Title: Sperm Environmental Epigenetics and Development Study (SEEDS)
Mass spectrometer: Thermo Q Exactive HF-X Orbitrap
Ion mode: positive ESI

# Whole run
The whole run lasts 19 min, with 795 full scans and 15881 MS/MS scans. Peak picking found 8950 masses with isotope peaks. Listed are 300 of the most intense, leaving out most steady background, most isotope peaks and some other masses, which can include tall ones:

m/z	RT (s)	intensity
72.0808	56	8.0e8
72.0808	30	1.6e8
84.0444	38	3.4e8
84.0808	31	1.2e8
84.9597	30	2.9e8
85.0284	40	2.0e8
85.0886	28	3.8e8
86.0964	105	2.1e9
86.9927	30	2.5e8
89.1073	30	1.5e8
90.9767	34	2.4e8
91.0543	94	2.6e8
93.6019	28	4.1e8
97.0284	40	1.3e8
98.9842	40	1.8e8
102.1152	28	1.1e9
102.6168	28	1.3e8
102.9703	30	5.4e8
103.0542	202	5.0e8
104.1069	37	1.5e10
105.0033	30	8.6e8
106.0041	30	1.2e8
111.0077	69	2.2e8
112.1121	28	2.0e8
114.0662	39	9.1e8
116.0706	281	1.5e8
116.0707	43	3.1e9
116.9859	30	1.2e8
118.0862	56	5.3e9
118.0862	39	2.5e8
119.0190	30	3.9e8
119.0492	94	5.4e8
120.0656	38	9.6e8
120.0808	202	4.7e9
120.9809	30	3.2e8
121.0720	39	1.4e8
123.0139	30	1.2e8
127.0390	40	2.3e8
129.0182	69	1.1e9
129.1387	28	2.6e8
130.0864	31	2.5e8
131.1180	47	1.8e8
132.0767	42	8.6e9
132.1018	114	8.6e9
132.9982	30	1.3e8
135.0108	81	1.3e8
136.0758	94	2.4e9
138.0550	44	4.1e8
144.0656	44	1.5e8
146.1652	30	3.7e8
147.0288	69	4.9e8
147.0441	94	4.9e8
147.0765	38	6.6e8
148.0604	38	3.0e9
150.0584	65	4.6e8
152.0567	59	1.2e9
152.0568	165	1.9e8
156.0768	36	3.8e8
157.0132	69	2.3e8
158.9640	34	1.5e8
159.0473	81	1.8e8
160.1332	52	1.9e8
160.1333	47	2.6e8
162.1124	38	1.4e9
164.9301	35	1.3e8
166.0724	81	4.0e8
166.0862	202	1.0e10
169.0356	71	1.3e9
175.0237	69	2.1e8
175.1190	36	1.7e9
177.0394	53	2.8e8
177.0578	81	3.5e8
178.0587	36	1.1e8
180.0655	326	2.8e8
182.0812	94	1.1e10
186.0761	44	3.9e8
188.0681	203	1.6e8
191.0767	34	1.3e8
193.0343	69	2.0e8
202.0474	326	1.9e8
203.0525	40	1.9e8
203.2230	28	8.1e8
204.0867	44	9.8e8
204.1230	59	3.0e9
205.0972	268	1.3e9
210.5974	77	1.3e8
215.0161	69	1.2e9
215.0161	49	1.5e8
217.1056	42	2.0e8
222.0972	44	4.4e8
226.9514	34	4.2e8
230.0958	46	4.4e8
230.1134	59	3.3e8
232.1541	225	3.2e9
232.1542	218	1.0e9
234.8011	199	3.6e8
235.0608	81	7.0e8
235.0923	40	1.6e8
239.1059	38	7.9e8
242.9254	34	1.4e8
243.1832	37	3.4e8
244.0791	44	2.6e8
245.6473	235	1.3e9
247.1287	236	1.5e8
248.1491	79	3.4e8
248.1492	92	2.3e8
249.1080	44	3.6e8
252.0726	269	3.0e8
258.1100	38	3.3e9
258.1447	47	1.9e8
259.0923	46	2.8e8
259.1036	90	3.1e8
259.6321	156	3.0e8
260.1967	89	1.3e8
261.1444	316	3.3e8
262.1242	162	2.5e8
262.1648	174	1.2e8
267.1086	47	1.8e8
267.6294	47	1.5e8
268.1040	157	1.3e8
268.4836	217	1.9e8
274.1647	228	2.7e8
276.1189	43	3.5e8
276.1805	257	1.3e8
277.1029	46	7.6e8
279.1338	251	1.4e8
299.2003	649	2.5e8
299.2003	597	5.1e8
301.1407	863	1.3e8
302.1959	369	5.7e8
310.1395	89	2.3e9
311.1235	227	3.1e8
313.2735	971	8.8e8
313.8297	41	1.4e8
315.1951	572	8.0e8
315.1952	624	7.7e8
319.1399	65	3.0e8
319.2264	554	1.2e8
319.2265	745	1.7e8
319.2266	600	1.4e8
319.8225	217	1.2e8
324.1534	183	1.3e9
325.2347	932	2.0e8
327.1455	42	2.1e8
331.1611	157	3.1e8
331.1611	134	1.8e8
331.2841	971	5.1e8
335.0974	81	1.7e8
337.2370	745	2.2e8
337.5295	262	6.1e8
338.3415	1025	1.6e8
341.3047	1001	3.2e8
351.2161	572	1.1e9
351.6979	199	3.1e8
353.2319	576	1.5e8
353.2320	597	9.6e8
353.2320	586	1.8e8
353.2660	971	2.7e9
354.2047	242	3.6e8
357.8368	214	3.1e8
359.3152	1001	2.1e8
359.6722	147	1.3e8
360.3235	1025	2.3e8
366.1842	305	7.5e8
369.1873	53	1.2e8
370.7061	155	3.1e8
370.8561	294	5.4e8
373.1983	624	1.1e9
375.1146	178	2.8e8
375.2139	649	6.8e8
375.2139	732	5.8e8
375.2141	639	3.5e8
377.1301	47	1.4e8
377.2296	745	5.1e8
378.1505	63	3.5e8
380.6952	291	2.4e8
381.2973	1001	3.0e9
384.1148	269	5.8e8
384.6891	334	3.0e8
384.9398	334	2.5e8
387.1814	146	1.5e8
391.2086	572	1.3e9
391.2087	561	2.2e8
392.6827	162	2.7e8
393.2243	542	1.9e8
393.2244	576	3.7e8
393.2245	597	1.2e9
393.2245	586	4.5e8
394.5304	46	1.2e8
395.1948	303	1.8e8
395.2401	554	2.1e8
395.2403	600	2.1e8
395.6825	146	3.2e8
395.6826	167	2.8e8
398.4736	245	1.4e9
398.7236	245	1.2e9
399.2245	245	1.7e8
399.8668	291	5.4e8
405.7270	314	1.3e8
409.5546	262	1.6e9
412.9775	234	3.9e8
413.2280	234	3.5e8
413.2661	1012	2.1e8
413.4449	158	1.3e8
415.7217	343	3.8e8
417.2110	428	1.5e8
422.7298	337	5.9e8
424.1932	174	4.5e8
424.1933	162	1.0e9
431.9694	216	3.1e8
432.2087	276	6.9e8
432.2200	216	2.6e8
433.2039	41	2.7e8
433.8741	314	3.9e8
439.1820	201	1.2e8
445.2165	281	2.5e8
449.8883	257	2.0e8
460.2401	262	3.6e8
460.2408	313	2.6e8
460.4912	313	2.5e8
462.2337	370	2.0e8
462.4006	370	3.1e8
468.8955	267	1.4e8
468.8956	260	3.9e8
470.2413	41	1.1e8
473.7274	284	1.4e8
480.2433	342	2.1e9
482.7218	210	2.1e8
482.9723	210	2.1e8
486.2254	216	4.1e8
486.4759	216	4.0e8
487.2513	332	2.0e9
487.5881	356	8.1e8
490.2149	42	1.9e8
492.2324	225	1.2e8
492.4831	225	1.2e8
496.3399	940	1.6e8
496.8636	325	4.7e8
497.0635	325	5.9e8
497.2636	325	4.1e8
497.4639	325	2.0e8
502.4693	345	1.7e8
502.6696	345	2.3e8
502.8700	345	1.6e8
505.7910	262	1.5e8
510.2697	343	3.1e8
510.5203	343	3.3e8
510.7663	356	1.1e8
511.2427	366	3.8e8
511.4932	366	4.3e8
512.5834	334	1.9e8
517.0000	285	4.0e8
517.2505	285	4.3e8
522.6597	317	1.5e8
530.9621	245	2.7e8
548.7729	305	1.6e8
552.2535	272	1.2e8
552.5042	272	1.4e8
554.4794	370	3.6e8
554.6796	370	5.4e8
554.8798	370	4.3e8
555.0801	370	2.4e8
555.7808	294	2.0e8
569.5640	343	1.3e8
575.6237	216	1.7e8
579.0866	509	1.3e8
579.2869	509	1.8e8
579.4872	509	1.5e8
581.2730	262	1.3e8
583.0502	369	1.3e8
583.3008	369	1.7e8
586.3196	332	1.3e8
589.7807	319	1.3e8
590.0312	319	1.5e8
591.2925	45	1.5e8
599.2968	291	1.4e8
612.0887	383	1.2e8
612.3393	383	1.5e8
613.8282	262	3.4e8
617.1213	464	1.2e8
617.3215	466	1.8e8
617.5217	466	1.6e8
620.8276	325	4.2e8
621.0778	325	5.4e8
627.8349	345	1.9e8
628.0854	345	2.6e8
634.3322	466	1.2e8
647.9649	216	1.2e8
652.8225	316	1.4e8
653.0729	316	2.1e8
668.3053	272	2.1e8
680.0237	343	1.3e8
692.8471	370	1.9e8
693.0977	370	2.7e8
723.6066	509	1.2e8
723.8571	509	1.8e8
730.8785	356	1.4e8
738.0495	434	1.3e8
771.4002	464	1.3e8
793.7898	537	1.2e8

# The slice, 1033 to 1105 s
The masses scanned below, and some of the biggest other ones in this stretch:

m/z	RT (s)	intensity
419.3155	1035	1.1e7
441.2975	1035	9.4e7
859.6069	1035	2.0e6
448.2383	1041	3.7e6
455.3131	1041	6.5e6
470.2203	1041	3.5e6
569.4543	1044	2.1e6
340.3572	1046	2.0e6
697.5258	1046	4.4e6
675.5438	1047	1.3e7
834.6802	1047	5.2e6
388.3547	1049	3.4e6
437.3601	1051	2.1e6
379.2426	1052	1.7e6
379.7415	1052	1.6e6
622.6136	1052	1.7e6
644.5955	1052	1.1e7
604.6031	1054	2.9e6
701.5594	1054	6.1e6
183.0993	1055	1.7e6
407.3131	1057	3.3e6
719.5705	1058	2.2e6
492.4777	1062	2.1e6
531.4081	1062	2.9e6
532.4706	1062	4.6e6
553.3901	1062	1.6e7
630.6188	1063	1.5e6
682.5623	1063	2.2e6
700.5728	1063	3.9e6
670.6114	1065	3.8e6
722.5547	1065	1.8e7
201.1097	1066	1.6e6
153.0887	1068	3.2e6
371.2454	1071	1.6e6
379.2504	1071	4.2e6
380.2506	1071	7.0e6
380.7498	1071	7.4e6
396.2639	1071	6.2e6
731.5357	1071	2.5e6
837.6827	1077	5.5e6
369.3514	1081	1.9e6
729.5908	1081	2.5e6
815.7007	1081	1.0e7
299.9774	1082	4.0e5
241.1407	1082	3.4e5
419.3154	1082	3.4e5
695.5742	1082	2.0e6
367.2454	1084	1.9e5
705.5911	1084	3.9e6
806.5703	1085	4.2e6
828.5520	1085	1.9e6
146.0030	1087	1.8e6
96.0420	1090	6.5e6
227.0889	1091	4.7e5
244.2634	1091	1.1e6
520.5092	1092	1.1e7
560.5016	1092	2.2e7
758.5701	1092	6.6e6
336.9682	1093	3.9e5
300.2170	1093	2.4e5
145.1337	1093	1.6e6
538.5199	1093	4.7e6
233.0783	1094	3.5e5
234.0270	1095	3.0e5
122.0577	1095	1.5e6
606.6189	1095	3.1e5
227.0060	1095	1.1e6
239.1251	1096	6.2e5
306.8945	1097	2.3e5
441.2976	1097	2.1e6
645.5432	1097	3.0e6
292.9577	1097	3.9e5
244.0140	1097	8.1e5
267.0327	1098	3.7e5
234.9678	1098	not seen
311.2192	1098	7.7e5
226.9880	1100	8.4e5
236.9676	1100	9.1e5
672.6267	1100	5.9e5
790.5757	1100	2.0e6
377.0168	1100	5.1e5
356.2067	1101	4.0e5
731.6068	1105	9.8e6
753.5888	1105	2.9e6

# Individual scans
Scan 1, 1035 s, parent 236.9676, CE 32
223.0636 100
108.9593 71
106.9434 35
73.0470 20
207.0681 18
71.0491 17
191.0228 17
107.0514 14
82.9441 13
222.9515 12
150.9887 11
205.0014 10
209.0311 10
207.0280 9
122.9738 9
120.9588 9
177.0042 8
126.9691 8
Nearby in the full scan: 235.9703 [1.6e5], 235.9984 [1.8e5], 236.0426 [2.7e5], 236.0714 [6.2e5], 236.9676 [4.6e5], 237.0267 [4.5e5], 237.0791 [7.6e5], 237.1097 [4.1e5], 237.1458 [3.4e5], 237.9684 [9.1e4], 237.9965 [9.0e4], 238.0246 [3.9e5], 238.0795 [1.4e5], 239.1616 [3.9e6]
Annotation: Likely iron adduct ion: FeC4H6N4O3Na+. The spectrum may be mixed.

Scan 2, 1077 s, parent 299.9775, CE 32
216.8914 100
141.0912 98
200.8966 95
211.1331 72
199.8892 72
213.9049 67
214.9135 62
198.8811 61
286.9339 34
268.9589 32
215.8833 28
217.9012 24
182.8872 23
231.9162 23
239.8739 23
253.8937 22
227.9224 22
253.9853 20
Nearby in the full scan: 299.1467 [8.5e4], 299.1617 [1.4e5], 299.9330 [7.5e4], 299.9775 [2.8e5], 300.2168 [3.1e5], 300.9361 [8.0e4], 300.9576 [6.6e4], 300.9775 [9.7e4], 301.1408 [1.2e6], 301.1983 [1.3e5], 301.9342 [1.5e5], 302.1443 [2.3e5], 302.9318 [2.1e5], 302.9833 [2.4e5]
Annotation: Reads as inorganic or metal-containing ion. The spectrum may be mixed.

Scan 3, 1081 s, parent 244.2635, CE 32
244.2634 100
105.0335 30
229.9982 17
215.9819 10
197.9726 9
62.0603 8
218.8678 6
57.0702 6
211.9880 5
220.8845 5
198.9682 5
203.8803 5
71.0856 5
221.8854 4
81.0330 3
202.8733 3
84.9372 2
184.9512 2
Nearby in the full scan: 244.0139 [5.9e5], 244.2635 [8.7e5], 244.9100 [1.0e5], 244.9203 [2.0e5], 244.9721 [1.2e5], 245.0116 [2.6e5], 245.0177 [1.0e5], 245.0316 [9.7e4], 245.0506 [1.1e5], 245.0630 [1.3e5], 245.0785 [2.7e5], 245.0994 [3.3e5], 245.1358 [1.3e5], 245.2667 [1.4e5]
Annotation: Likely formula C15H33NO ([M+H]+, ion C15H34NO+). The spectrum may be mixed.

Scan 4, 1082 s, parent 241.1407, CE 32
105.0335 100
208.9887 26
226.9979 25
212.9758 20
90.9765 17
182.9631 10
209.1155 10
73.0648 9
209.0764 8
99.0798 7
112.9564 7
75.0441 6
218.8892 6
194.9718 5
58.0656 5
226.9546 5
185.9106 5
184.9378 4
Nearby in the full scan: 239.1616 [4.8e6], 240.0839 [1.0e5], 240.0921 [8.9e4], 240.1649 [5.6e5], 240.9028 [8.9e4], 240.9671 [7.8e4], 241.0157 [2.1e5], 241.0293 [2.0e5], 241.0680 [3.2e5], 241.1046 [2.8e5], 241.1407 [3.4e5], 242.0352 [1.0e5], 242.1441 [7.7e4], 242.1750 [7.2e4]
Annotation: Small ions: 75.0441 C3H7O2+, 73.0648 C4H9O+. The spectrum may be mixed.

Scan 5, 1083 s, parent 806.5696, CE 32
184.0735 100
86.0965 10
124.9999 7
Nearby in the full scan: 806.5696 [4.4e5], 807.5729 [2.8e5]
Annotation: [M+H]+ of PC 38:6, C46H80NO8P.
Fragment ions: 86.0965 = C5H12N+; 124.9999 = C2H6O4P+; 184.0735 = C5H15NO4P+

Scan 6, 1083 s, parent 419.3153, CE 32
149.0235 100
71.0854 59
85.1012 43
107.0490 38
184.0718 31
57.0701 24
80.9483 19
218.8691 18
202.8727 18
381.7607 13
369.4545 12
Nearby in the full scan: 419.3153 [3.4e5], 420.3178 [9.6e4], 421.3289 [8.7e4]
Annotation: Ranked ion formulas (unconfirmed): C26H43O4+ 0.85. Top candidate: [M+H]+ of C26H42O4. Assuming C26H43O4+: assigned ions: 149.0235 C8H5O3+, 107.0490 C7H7O+, 85.1012 C6H13+, 71.0854 C5H11+, 57.0701 C4H9+.

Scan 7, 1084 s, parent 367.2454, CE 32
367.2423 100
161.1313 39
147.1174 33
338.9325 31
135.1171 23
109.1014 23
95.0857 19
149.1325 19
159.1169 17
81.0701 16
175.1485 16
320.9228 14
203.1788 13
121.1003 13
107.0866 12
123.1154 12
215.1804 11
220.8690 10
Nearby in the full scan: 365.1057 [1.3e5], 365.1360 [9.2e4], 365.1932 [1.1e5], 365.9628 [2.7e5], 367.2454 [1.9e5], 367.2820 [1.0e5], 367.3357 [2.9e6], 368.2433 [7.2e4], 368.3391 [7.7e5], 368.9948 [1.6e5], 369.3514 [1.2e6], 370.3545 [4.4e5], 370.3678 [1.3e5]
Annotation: Small ions: 159.1169 C12H15+, 149.1325 C11H17+, 147.1174 C11H15+, 135.1171 C10H15+, 109.1014 C8H13+, 95.0857 C7H11+, 81.0701 C6H9+. The spectrum may be mixed.

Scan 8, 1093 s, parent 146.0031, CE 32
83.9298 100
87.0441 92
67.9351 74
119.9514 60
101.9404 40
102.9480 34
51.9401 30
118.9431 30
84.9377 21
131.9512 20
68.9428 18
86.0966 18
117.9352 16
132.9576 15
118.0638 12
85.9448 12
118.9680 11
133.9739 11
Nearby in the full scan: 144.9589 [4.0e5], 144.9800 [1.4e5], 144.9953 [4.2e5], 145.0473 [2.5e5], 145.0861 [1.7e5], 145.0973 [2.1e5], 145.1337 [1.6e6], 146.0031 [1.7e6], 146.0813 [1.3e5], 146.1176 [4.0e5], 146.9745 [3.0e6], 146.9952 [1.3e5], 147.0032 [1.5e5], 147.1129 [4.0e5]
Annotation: Reads as inorganic or metal-containing ion.

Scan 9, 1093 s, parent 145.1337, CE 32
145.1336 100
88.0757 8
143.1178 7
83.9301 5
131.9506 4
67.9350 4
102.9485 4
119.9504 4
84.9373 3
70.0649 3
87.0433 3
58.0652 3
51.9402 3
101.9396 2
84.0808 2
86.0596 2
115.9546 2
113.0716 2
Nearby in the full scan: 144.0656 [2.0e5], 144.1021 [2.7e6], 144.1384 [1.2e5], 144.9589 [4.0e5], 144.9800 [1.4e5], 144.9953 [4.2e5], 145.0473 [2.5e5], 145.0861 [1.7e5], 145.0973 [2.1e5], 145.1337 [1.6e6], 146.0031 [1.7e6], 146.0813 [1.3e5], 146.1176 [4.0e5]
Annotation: [M+H]+ of C7H16N2O, probably 2-(4-methylpiperazin-1-yl)ethanol, CN1CCN(CCO)CC1. The spectrum may be mixed.

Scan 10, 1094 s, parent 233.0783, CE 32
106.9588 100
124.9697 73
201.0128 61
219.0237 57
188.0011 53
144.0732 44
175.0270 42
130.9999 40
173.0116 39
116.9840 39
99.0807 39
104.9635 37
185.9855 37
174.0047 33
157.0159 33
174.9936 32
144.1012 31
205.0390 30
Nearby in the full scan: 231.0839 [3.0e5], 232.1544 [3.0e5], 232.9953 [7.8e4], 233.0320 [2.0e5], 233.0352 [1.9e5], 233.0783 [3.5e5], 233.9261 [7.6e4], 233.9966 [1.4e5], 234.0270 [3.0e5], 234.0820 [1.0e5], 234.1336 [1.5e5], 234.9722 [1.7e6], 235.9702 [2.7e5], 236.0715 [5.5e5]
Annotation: Losses from the precursor: C3H9N to 174.0047. Small ions: 99.0807 C6H11O+. The spectrum may be mixed.

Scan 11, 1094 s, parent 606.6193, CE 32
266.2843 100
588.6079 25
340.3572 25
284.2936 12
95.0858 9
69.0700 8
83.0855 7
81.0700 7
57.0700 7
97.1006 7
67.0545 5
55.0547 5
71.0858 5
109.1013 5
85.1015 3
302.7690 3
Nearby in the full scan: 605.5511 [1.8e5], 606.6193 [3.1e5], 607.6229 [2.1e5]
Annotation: The ion is C40H80NO2+. Class: Sphingolipids.
Fragment ions: 55.0547 = C4H7+; 57.0700 = C4H9+; 67.0545 = C5H7+; 69.0700 = C5H9+; 71.0858 = C5H11+; 81.0700 = C6H9+; 83.0855 = C6H11+; 95.0858 = C7H11+; 97.1006 = C7H13+; 109.1013 = C8H13+; 266.2843 = C18H36N+; 340.3572 = C22H46NO+; 588.6079 = C40H78NO+ (loss of H2O)

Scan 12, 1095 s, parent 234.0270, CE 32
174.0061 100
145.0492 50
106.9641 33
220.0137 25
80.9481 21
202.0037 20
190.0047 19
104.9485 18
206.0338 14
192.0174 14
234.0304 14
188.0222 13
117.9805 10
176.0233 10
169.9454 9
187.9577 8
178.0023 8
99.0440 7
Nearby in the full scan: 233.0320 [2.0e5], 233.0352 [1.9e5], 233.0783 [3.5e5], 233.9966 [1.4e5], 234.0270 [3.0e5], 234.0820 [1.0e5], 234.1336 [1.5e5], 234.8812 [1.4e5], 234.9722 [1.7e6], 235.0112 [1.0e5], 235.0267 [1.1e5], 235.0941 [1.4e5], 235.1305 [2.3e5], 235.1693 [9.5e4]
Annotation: Losses from the precursor: C2H4O2 to 174.0061. Small ions: 99.0440 C5H7O2+. The spectrum may be mixed.

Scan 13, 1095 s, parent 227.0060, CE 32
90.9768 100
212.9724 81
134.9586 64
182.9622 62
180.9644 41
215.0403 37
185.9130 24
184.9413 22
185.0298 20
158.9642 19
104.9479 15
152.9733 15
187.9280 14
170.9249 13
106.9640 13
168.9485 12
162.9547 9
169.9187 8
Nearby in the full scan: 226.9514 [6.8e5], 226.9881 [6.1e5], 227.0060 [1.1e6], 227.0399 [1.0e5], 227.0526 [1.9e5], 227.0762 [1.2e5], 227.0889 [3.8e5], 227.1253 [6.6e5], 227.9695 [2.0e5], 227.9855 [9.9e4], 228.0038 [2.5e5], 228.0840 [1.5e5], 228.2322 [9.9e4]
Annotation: Reads as inorganic or metal-containing ion. The spectrum may be mixed.

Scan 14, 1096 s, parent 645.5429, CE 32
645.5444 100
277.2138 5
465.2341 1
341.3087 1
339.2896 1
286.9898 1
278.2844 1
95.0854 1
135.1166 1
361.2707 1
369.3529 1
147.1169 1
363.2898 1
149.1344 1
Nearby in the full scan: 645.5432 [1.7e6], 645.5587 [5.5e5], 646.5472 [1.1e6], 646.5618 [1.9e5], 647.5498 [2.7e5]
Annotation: Best ion formula, uncertain: C39H74NaO5+. A better scan would help confirm this.
Fragment ions: 95.0854 = C7H11+; 135.1166 = C10H15+; 147.1169 = C11H15+; 277.2138 = C16H30NaO2+; 339.2896 = C21H39O3+; 361.2707 = C21H38NaO3+; 363.2898 = C23H39O3+; 645.5444 = C39H74NaO5+ (precursor)

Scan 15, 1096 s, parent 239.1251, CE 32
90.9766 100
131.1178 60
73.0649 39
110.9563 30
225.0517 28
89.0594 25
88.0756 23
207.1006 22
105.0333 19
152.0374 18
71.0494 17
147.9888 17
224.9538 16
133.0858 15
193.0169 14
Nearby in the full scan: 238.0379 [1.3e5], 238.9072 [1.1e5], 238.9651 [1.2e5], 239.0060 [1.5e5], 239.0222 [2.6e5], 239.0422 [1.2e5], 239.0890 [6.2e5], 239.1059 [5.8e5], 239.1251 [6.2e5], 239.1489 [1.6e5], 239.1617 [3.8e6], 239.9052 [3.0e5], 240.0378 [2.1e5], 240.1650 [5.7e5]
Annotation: Small ions: 133.0858 C6H13O3+, 131.1178 C6H15N2O+, 89.0594 C4H9O2+, 88.0756 C4H10NO+, 73.0649 C4H9O+, 71.0494 C4H7O+. Often a marker: 133.0858 (polyethylene glycol unit), 89.0594 (polyethylene glycol unit); isomers are possible. The spectrum may be mixed.

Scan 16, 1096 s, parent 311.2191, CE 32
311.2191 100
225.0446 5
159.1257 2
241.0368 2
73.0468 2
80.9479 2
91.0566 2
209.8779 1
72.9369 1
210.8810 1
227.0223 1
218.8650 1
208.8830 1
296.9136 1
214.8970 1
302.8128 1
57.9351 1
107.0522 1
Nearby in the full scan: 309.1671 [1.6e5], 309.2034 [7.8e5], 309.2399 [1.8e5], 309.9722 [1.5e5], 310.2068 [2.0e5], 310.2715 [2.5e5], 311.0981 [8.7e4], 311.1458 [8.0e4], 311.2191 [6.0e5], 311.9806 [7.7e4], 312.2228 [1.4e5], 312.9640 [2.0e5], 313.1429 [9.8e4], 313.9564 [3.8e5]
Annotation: Likely magnesium adduct ion: MgC18H32ONa+.

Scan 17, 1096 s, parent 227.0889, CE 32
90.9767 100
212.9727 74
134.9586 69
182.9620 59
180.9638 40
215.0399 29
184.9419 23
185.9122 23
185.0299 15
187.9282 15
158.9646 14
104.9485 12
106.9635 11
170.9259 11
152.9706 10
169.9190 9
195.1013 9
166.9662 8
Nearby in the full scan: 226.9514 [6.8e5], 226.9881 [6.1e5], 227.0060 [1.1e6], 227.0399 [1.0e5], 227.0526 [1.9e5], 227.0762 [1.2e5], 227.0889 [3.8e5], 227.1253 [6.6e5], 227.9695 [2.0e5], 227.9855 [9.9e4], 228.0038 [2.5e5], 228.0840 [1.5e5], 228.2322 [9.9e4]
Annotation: Reads as inorganic or metal-containing ion. The spectrum may be mixed.

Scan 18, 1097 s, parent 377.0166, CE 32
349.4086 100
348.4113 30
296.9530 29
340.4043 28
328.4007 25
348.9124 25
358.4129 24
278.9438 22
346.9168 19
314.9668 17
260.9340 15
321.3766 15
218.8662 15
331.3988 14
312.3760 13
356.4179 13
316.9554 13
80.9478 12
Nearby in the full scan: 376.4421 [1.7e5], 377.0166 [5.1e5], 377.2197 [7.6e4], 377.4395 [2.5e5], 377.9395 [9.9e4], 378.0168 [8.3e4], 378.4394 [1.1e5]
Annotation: Reads as inorganic or metal-containing ion. A better scan would help confirm this.

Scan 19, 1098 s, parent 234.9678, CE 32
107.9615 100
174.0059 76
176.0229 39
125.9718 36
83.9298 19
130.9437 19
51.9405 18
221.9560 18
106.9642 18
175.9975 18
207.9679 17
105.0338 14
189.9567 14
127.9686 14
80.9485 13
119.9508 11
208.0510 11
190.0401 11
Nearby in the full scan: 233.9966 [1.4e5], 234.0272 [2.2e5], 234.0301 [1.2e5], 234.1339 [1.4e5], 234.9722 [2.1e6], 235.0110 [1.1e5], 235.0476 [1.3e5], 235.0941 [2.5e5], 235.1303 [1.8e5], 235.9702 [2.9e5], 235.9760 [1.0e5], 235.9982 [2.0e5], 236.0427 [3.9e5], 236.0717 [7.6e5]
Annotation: Reads as inorganic or metal-containing ion.

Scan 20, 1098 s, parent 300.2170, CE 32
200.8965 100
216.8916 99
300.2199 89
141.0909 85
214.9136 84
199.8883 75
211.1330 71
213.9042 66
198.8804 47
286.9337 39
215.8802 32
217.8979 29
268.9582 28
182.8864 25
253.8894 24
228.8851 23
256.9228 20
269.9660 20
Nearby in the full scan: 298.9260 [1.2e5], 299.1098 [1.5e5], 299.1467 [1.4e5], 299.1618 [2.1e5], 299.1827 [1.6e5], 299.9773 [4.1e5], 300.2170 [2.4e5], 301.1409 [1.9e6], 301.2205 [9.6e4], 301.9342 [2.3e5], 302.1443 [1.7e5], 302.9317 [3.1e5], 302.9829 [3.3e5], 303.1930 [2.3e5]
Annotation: Small ions: 141.0909 C8H13O2+. The spectrum may be mixed.

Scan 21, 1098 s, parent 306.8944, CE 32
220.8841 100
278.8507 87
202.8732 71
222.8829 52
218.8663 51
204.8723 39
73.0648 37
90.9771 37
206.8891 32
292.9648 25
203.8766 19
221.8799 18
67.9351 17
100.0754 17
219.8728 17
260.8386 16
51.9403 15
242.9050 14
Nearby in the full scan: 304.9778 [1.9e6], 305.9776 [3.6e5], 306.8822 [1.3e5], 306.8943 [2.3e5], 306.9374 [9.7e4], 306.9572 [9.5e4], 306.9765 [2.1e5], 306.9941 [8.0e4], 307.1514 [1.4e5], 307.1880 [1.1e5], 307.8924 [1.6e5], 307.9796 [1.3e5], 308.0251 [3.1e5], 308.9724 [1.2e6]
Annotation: Reads as inorganic or metal-containing ion. The spectrum may be mixed.

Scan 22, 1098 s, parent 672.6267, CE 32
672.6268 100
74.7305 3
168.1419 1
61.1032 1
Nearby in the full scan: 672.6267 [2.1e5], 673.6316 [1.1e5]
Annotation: The ion is C42H83NNaO3+. Another ion of the same compound would help confirm this.

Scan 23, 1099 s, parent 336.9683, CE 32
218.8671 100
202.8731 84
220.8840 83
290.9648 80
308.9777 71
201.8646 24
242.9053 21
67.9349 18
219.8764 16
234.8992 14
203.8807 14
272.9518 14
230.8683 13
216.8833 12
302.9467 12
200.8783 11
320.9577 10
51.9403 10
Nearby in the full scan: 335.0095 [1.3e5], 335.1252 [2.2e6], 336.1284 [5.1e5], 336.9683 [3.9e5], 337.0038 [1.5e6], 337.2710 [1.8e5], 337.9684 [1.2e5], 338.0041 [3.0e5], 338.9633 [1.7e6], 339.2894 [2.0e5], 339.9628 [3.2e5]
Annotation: Reads as inorganic or metal-containing ion. The spectrum may be mixed.

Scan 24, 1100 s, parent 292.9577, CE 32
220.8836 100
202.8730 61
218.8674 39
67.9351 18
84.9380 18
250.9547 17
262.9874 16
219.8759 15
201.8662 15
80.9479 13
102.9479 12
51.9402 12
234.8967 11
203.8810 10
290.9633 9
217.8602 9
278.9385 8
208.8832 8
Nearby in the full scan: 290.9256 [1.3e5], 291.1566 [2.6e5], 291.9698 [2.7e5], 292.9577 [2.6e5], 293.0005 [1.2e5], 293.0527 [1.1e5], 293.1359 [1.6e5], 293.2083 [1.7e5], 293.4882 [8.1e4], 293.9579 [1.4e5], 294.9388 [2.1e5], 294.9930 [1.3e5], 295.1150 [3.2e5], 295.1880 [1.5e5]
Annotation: Reads as inorganic or metal-containing ion. The spectrum may be mixed.

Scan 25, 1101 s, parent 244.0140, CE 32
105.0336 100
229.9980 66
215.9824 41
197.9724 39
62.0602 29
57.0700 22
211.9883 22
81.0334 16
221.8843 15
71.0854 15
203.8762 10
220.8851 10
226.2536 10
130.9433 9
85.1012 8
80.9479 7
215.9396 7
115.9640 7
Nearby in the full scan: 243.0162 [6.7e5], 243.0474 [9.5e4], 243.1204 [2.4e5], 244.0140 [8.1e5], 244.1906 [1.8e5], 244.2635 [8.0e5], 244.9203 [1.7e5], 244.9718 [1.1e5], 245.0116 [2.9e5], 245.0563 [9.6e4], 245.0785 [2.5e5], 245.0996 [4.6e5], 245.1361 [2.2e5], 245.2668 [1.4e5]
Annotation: Losses from the precursor: C2H4 to 215.9824, C2H6O to 197.9724. Small ions: 62.0602 C2H8NO+. The spectrum may be mixed.

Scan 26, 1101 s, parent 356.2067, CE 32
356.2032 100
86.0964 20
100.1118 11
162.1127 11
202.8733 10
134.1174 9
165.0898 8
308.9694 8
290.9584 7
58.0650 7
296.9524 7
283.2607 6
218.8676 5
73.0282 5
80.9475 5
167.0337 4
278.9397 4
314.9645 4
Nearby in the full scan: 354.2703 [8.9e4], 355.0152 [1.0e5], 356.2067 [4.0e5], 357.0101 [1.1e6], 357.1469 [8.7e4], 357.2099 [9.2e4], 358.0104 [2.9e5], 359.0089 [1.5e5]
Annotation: Small ions: 162.1127 C7H16NO3+, 134.1174 C6H16NO2+, 100.1118 C6H14N+, 86.0964 C5H12N+, 73.0282 C3H5O2+, 58.0650 C3H8N+. Often a marker: 86.0964 (leucine or isoleucine immonium); isomers are possible. Ranked ion formulas (unconfirmed): C18H30NO6+ 0.29.

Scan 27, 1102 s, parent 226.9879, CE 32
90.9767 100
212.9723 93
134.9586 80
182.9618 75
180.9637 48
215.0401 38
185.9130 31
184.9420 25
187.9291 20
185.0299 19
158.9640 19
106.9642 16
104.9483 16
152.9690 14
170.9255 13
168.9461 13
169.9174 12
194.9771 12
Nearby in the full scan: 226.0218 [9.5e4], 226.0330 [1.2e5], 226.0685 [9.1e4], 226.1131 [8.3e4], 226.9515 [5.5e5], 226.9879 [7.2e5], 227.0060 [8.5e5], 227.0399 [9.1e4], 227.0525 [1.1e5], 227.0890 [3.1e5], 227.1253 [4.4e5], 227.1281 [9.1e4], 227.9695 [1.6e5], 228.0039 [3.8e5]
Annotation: Reads as inorganic or metal-containing ion. The spectrum may be mixed.

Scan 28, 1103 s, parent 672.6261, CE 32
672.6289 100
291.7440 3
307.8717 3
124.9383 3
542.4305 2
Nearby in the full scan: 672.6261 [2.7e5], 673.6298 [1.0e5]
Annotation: The ion is C42H83NNaO3+. Another ion of the same compound would help confirm this.

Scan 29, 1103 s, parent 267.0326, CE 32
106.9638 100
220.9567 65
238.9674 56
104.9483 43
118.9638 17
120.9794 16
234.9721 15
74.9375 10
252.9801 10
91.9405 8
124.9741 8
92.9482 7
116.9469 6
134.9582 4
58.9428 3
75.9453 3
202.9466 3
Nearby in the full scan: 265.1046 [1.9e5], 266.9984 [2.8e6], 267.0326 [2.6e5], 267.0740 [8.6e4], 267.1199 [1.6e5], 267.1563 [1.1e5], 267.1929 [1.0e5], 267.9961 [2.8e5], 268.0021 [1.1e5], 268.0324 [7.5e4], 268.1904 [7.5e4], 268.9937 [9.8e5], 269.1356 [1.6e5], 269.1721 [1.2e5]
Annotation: Reads as inorganic or metal-containing ion. The spectrum may be mixed.

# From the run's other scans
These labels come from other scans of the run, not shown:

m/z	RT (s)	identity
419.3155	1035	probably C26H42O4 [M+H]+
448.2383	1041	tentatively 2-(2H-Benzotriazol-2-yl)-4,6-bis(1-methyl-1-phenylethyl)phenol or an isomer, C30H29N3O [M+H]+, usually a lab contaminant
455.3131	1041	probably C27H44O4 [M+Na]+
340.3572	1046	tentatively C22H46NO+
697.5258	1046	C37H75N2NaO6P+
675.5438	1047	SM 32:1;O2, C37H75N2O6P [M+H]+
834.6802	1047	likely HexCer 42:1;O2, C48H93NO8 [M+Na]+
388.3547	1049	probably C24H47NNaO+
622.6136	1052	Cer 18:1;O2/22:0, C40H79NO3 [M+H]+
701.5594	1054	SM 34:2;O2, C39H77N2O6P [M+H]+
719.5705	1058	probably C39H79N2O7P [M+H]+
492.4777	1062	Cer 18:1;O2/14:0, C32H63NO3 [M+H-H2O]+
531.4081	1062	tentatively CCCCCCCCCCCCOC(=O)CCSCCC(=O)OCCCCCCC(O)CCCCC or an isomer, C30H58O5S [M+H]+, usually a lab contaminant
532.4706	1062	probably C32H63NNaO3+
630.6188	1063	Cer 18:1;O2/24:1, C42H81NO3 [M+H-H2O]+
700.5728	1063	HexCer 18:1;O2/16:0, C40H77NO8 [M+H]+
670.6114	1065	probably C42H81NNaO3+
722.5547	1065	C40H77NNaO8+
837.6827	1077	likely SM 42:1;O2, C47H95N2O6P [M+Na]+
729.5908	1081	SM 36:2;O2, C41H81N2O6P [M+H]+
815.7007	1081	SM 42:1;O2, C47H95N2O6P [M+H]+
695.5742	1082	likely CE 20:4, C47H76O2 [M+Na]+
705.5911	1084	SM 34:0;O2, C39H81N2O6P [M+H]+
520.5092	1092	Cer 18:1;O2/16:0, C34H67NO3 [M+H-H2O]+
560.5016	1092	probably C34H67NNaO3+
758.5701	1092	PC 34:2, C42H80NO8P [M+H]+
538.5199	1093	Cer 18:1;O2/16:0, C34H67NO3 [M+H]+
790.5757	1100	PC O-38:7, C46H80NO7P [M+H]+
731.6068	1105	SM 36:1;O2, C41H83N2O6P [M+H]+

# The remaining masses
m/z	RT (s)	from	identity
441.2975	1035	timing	probably [M+Na]+ of the molecule that gives 419.3155 (C26H42O4)
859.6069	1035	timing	probably [2M+Na]+ of the molecule that gives 419.3155 (C26H42O4)
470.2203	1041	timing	probably [M+Na]+ of the molecule that gives 448.2383 (C30H29N3O), usually a lab contaminant
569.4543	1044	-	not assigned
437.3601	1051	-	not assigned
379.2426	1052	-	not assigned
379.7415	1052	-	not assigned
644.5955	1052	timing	probably [M+Na]+ of the molecule that gives 622.6136 (Cer 18:1;O2/22:0)
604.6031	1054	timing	probably [M+H-H2O]+ of the molecule that gives 622.6136 (Cer 18:1;O2/22:0)
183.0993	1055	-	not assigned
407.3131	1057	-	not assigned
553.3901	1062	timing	probably [M+Na]+ of the molecule that gives 531.4081 (tentatively CCCCCCCCCCCCOC(=O)CCSCCC(=O)OCCCCCCC(O)CCCCC or an isomer), usually a lab contaminant
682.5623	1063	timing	probably [M+H-H2O]+ of the molecule that gives 700.5728 (HexCer 18:1;O2/16:0)
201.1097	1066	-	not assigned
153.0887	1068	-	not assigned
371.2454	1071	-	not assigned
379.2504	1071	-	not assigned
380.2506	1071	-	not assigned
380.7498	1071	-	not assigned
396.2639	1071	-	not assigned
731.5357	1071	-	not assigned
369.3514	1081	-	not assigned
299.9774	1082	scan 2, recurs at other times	probably an inorganic or metal-containing ion (perhaps background, or a peak's tail)
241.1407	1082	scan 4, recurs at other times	not assigned (perhaps background, or a peak's tail)
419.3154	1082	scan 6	not assigned
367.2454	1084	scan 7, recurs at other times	not assigned (perhaps background, or a peak's tail)
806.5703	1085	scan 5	PC 38:6, C46H80NO8P [M+H]+
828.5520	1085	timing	probably [M+Na]+ of the molecule that gives 806.5703 (PC 38:6)
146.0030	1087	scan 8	probably an inorganic or metal-containing ion
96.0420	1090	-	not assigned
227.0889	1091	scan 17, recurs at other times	probably an inorganic or metal-containing ion (perhaps background, or a peak's tail)
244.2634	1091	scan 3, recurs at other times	probably C15H33NO [M+H]+ (the spectrum may be mixed) (perhaps background, or a peak's tail)
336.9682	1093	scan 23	probably an inorganic or metal-containing ion
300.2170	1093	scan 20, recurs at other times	not assigned (perhaps background, or a peak's tail)
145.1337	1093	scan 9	likely 2-(4-methylpiperazin-1-yl)ethanol, C7H16N2O [M+H]+ (the spectrum may be mixed)
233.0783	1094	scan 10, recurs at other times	not assigned (perhaps background, or a peak's tail)
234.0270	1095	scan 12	not assigned
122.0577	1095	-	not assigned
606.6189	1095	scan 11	C40H80NO2+
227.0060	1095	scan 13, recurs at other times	probably an inorganic or metal-containing ion (perhaps background, or a peak's tail)
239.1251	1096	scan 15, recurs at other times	not assigned (perhaps background, or a peak's tail)
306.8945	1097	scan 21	probably an inorganic or metal-containing ion
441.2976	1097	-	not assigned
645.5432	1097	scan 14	tentatively C39H74NaO5+
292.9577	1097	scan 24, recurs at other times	probably an inorganic or metal-containing ion (perhaps background, or a peak's tail)
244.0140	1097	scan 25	not assigned
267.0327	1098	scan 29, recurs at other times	probably an inorganic or metal-containing ion (perhaps background, or a peak's tail)
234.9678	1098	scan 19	probably an inorganic or metal-containing ion (not in the survey scan, so doubtful)
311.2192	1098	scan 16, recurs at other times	probably a magnesium adduct ion (perhaps background, or a peak's tail)
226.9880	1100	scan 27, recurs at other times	probably an inorganic or metal-containing ion (perhaps background, or a peak's tail)
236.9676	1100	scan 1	probably an iron adduct ion
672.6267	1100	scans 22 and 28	probably C42H83NNaO3+
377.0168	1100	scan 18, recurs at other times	probably an inorganic or metal-containing ion (perhaps background, or a peak's tail)
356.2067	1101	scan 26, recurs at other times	not assigned (perhaps background, or a peak's tail)
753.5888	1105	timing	probably [M+Na]+ of the molecule that gives 731.6068 (SM 36:1;O2)

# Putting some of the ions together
- At 1035 s, 3 masses probably come from one molecule, C26H42O4: 419.3155 [M+H]+, 441.2975 [M+Na]+ and 859.6069 [2M+Na]+.
- At 1041 s, 2 masses probably come from one molecule, tentatively 2-(2H-Benzotriazol-2-yl)-4,6-bis(1-methyl-1-phenylethyl)phenol or an isomer (C30H29N3O), usually a lab contaminant: 448.2383 [M+H]+ and 470.2203 [M+Na]+.
- At 1052 s, 3 masses probably come from one molecule, Cer 18:1;O2/22:0 (C40H79NO3): 622.6136 [M+H]+, 644.5955 [M+Na]+ and 604.6031 [M+H-H2O]+.
- At 1062 s, 2 masses probably come from one molecule, tentatively CCCCCCCCCCCCOC(=O)CCSCCC(=O)OCCCCCCC(O)CCCCC or an isomer (C30H58O5S), usually a lab contaminant: 531.4081 [M+H]+ and 553.3901 [M+Na]+.
- At 1063 s, 2 masses probably come from one molecule, HexCer 18:1;O2/16:0 (C40H77NO8): 700.5728 [M+H]+ and 682.5623 [M+H-H2O]+.
- At 1085 s, 2 masses probably come from one molecule, PC 38:6 (C46H80NO8P): 806.5703 [M+H]+ and 828.5520 [M+Na]+.
- At 1105 s, 2 masses probably come from one molecule, SM 36:1;O2 (C41H83N2O6P): 731.6068 [M+H]+ and 753.5888 [M+Na]+.